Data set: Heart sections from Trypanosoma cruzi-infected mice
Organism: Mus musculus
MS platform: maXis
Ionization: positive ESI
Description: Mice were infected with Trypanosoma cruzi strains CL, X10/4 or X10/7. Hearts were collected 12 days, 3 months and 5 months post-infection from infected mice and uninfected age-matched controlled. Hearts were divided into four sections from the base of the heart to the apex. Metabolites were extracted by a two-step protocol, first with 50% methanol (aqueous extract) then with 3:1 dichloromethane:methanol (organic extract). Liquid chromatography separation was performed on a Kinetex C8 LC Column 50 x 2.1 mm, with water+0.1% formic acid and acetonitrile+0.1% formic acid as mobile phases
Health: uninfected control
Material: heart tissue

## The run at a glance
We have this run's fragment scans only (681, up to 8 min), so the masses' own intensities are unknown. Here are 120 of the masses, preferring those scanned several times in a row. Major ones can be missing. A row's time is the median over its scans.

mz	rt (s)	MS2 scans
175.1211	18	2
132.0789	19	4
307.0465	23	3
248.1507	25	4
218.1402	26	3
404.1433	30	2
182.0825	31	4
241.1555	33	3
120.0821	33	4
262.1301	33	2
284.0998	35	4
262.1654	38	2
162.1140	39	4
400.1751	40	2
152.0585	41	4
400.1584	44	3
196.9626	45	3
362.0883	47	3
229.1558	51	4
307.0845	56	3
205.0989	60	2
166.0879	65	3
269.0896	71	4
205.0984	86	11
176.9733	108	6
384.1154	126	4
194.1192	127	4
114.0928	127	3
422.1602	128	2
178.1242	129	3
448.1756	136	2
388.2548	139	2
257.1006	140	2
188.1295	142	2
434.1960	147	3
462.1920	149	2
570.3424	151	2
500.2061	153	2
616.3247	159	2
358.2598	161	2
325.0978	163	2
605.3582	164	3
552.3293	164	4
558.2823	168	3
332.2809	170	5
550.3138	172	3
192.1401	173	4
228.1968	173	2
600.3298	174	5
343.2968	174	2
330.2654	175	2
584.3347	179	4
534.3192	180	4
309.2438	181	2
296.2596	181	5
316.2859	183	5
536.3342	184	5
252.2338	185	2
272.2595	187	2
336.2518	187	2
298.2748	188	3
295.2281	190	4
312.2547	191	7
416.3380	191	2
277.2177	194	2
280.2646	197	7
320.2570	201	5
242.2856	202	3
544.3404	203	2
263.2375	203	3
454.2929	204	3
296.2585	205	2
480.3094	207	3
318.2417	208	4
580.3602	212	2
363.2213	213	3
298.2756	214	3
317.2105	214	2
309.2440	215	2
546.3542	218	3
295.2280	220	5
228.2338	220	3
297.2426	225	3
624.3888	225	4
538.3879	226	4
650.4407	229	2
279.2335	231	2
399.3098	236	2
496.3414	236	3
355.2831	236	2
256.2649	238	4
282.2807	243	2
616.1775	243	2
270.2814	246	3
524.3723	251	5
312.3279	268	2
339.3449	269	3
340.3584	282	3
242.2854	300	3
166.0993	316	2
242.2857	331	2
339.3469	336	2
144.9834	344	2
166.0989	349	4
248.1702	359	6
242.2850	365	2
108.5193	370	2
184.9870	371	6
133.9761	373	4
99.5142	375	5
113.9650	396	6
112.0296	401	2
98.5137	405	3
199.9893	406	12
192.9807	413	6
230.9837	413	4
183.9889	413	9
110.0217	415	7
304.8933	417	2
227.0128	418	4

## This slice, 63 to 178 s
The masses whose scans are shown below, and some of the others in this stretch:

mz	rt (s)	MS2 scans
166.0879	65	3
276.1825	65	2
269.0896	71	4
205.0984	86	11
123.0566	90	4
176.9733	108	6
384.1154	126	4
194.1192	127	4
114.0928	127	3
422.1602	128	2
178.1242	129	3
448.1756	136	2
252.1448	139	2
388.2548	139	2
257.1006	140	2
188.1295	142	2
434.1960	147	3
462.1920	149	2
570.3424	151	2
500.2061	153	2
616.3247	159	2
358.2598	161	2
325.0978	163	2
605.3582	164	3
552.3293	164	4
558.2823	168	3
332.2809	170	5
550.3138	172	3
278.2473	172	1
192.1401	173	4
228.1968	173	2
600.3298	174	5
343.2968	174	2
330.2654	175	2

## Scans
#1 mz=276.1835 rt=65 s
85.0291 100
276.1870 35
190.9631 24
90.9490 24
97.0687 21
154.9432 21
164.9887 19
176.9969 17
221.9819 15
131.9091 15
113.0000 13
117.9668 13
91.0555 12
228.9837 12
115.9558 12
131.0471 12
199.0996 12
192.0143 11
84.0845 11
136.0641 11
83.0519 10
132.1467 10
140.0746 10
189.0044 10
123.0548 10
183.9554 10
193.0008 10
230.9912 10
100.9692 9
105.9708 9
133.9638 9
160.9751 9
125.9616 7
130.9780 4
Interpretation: Tentative composition C13H26NO5+. This scan alone may not settle the call. Much of the strong signal is not assigned to this ion.

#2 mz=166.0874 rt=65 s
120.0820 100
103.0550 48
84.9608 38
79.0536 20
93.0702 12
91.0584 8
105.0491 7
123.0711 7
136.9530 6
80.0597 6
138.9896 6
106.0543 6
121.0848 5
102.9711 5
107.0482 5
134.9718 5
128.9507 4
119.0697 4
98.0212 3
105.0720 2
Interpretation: Ion C9H12NO2+, likely [M+H]+ of C9H11NO2; structure open. This scan alone may not settle the call. Estimated probability 0.87.
Fragment ions: 79.0536 = C6H7+ (loss of C3H5NO2); 93.0702 = C7H9+ (loss of C2H3NO2); 103.0550 = C8H7+ (loss of CH5NO2); 120.0820 = C8H10N+ (loss of CH2O2)

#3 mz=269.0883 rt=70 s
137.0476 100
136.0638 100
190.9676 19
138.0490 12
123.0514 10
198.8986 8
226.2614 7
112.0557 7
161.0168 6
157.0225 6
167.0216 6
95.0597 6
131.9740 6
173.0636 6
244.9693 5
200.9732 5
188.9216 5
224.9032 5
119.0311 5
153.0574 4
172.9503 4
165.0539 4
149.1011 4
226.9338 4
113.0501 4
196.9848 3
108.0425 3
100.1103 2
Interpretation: Ion C10H13N4O5+, likely [M+H]+ of C10H12N4O5; structure open. This scan alone may not settle the call. Estimated probability 0.87.
Ranked candidates for C10H12N4O5 [M+H]+: Inosine, O=c1nc[nH]c2c1ncn2C1OC(CO)C(O)C1O 0.24; Allopurinol riboside, OCC1OC(n2ncc3c(O)ncnc32)C(O)C1O 0.10; not listed 0.66
Fragment ions: 95.0597 = C5H7N2+; 137.0476 = C5H5N4O+; 153.0574 = C8H9O3+; 165.0539 = C4H9N2O5+; 167.0216 = C5H3N4O3+

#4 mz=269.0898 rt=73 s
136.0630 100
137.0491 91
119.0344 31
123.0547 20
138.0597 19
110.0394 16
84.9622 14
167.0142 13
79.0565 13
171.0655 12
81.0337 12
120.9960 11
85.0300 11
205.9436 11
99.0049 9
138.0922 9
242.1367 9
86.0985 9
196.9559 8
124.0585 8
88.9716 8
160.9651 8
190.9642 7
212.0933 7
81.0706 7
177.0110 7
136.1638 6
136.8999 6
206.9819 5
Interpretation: Ion C10H13N4O5+, likely [M+H]+ of C10H12N4O5; structure open. Estimated probability 0.72.
Ranked candidates for C10H12N4O5 [M+H]+: Allopurinol riboside, OCC1OC(n2ncc3c(O)ncnc32)C(O)C1O 0.26; Inosine, O=c1nc[nH]c2c1ncn2C1OC(CO)C(O)C1O 0.07; not listed 0.67
Fragment ions: 79.0565 = C6H7+; 81.0337 = C5H5O+; 81.0706 = C6H9+; 85.0300 = C4H5O2+; 119.0344 = C4H7O4+; 136.0630 = C4H10NO4+; 138.0922 = C8H12NO+

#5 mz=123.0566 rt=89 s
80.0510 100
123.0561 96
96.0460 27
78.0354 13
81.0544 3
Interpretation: [M+H]+ of C6H6N2O, probably Nicotinamide, NC(=O)c1cccnc1. Estimated probability 0.79. Likely class: Pyridines and derivatives. This scan alone may not settle the call.
Ranked candidates for C6H6N2O [M+H]+: Nicotinamide, NC(=O)c1cccnc1 0.79; not listed 0.21
Fragment ions: 78.0354 = C5H4N+ (loss of CH3NO); 80.0510 = C5H6N+ (loss of HNCO); 96.0460 = C5H6NO+ (loss of HCN); 123.0561 = C6H7N2O+ (precursor)

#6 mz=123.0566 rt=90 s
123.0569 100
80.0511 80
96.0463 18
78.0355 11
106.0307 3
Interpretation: [M+H]+ of C6H6N2O, probably Nicotinamide, NC(=O)c1cccnc1. This scan alone may not settle the call. Estimated probability 0.77.
Ranked candidates for C6H6N2O [M+H]+: Nicotinamide, NC(=O)c1cccnc1 0.77; not listed 0.23
Fragment ions: 78.0355 = C5H4N+ (loss of CH3NO); 80.0511 = C5H6N+ (loss of HNCO); 96.0463 = C5H6NO+ (loss of HCN); 123.0569 = C6H7N2O+ (precursor)

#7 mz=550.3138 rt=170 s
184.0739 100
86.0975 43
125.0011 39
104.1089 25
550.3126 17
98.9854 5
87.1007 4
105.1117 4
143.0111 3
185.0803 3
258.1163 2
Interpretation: Composition C26H49NO9P+; not identified further. Estimated probability 0.93.
Fragment ions: 86.0975 = C5H12N+; 98.9854 = H4O4P+; 104.1089 = C5H14NO+; 125.0011 = C2H6O4P+; 184.0739 = C5H15NO4P+

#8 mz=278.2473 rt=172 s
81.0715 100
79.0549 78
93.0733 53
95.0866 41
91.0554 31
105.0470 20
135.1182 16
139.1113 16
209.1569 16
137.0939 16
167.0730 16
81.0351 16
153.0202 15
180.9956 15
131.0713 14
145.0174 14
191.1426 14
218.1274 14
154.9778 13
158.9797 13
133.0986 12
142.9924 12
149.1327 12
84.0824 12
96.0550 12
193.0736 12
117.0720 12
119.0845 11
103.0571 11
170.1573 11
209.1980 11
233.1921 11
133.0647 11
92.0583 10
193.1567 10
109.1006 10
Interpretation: Tentative composition C18H32NO+. Estimated probability 0.80.
Fragment ions: 79.0549 = C6H7+; 81.0351 = C5H5O+; 81.0715 = C6H9+; 84.0824 = C5H10N+; 91.0554 = C7H7+; 95.0866 = C7H11+; 103.0571 = C8H7+; 109.1006 = C8H13+; 117.0720 = C9H9+; 133.0647 = C9H9O+; 135.1182 = C10H15+; 139.1113 = C9H15O+; 149.1327 = C11H17+; 170.1573 = C10H20NO+; 233.1921 = C16H25O+ (loss of C2H7N)

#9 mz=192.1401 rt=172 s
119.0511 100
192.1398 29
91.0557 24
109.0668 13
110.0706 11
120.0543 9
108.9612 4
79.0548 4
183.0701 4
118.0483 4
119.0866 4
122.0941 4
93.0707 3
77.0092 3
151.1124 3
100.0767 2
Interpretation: Composition C12H18NO+; not identified further. Estimated probability 1.00.
Fragment ions: 79.0548 = C6H7+; 91.0557 = C7H7+; 109.0668 = C7H9O+ (loss of C5H9N); 119.0511 = C8H7O+ (loss of C4H11N); 192.1398 = C12H18NO+ (precursor)

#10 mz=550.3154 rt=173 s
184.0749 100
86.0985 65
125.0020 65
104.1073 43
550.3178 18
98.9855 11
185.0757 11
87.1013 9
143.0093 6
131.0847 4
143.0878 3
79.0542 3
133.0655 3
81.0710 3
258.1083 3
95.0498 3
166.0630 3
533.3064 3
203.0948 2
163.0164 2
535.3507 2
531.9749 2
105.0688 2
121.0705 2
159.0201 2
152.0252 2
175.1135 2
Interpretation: Composition C26H49NO9P+; not identified further. Estimated probability 0.93.
Fragment ions: 86.0985 = C5H12N+; 98.9855 = H4O4P+; 104.1073 = C5H14NO+; 125.0020 = C2H6O4P+; 184.0749 = C5H15NO4P+; 550.3178 = C26H49NO9P+ (precursor)

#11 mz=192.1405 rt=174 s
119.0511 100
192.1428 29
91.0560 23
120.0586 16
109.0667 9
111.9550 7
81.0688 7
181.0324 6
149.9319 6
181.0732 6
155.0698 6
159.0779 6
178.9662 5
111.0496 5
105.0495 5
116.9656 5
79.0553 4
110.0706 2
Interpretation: Composition C12H18NO+; not identified further. Estimated probability 0.95. Likely class: Benzene and substituted derivatives.
Fragment ions: 91.0560 = C7H7+; 109.0667 = C7H9O+ (loss of C5H9N); 119.0511 = C8H7O+ (loss of C4H11N)

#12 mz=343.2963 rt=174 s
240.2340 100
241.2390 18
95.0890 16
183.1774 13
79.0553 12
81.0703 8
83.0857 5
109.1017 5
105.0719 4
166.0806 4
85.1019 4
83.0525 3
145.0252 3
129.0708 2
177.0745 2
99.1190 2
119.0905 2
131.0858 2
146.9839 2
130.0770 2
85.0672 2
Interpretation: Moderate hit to Lauramidopropyl betaine, C(CC[N+](C)(C)CC(=O)[O-])NC(=O)CCCCCCCCCCC; C19H38N2O3 as [M+H]+. The formula is firmer than the structure. Chain, branch and double-bond positions are not determined.
Fragment ions: 81.0703 = C6H9+; 83.0857 = C6H11+; 85.1019 = C6H13+; 109.1017 = C8H13+; 183.1774 = C12H23O+; 240.2340 = C15H30NO+

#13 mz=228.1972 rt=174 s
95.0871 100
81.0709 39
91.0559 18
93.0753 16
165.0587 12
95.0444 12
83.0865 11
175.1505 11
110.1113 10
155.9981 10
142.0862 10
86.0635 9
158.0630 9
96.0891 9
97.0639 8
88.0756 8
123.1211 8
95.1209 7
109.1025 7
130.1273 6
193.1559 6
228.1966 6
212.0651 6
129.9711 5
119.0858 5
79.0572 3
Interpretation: Composition C13H26NO2+; not identified further. Estimated probability 0.98.
Fragment ions: 81.0709 = C6H9+; 83.0865 = C6H11+; 88.0756 = C4H10NO+; 91.0559 = C7H7+; 95.0871 = C7H11+; 109.1025 = C8H13+; 119.0858 = C9H11+; 142.0862 = C7H12NO2+ (loss of C6H14); 175.1505 = C13H19+ (loss of 2 H2O + NH3); 228.1966 = C13H26NO2+ (precursor)

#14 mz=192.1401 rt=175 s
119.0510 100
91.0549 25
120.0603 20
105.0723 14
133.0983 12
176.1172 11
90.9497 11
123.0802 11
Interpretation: Candidate ion formulas, none certain: C12H18NO+ 0.36.

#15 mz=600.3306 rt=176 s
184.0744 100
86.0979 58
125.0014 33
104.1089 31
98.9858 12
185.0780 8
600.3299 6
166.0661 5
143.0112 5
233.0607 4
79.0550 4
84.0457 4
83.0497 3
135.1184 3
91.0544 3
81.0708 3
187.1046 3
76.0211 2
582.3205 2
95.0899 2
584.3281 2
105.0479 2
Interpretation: Ion C30H51NO9P+, likely [M+H]+ of C30H50NO9P; structure open. Estimated probability 0.71.
Fragment ions: 86.0979 = C5H12N+; 98.9858 = H4O4P+; 104.1089 = C5H14NO+; 125.0014 = C2H6O4P+; 143.0112 = C2H8O5P+; 184.0744 = C5H15NO4P+; 600.3299 = C30H51NO9P+ (precursor)

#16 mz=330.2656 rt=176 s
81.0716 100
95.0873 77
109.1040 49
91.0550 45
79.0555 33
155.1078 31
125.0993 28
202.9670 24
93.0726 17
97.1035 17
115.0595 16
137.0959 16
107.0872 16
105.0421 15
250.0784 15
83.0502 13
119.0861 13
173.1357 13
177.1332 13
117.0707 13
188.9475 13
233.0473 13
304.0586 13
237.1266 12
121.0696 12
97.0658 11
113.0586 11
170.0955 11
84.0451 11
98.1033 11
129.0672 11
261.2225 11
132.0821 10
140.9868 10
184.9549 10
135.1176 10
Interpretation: Tentative composition C18H36NO4+. Estimated probability 0.66.
Fragment ions: 79.0555 = C6H7+; 81.0716 = C6H9+; 83.0502 = C5H7O+; 91.0550 = C7H7+; 93.0726 = C7H9+; 95.0873 = C7H11+; 97.0658 = C6H9O+; 97.1035 = C7H13+; 107.0872 = C8H11+; 109.1040 = C8H13+; 117.0707 = C9H9+; 119.0861 = C9H11+; 125.0993 = C8H13O+; 135.1176 = C10H15+; 137.0959 = C9H13O+; 155.1078 = C9H15O2+; 173.1357 = C13H17+

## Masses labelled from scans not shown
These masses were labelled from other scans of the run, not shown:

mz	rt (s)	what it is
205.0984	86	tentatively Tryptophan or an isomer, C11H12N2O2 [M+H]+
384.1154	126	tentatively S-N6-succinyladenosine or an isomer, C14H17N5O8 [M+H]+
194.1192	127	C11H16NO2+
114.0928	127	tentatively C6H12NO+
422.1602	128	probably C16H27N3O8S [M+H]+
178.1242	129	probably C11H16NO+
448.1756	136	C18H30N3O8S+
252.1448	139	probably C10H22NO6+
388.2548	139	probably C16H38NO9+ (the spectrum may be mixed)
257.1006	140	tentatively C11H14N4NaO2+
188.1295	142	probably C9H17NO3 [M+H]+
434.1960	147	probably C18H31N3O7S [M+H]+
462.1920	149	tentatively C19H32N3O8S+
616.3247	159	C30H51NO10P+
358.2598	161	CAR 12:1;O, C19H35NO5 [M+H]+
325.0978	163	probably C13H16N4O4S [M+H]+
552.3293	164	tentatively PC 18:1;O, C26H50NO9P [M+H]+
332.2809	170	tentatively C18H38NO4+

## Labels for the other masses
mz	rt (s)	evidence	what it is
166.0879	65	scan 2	probably C9H11NO2 [M+H]+
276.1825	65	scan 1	tentatively C13H26NO5+ (the spectrum may be mixed)
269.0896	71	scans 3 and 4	probably C10H12N4O5 [M+H]+
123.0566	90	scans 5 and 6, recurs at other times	likely Nicotinamide, C6H6N2O [M+H]+ (perhaps background, or a peak's tail)
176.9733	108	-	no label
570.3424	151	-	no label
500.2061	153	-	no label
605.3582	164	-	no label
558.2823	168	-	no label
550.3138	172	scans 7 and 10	C26H49NO9P+
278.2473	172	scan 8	tentatively C18H32NO+
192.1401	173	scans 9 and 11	C12H18NO+
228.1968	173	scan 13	C13H26NO2+
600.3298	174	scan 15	probably C30H50NO9P [M+H]+
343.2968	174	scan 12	tentatively Lauramidopropyl betaine or an isomer, C19H38N2O3 [M+H]+, usually a lab contaminant
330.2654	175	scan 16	tentatively C18H36NO4+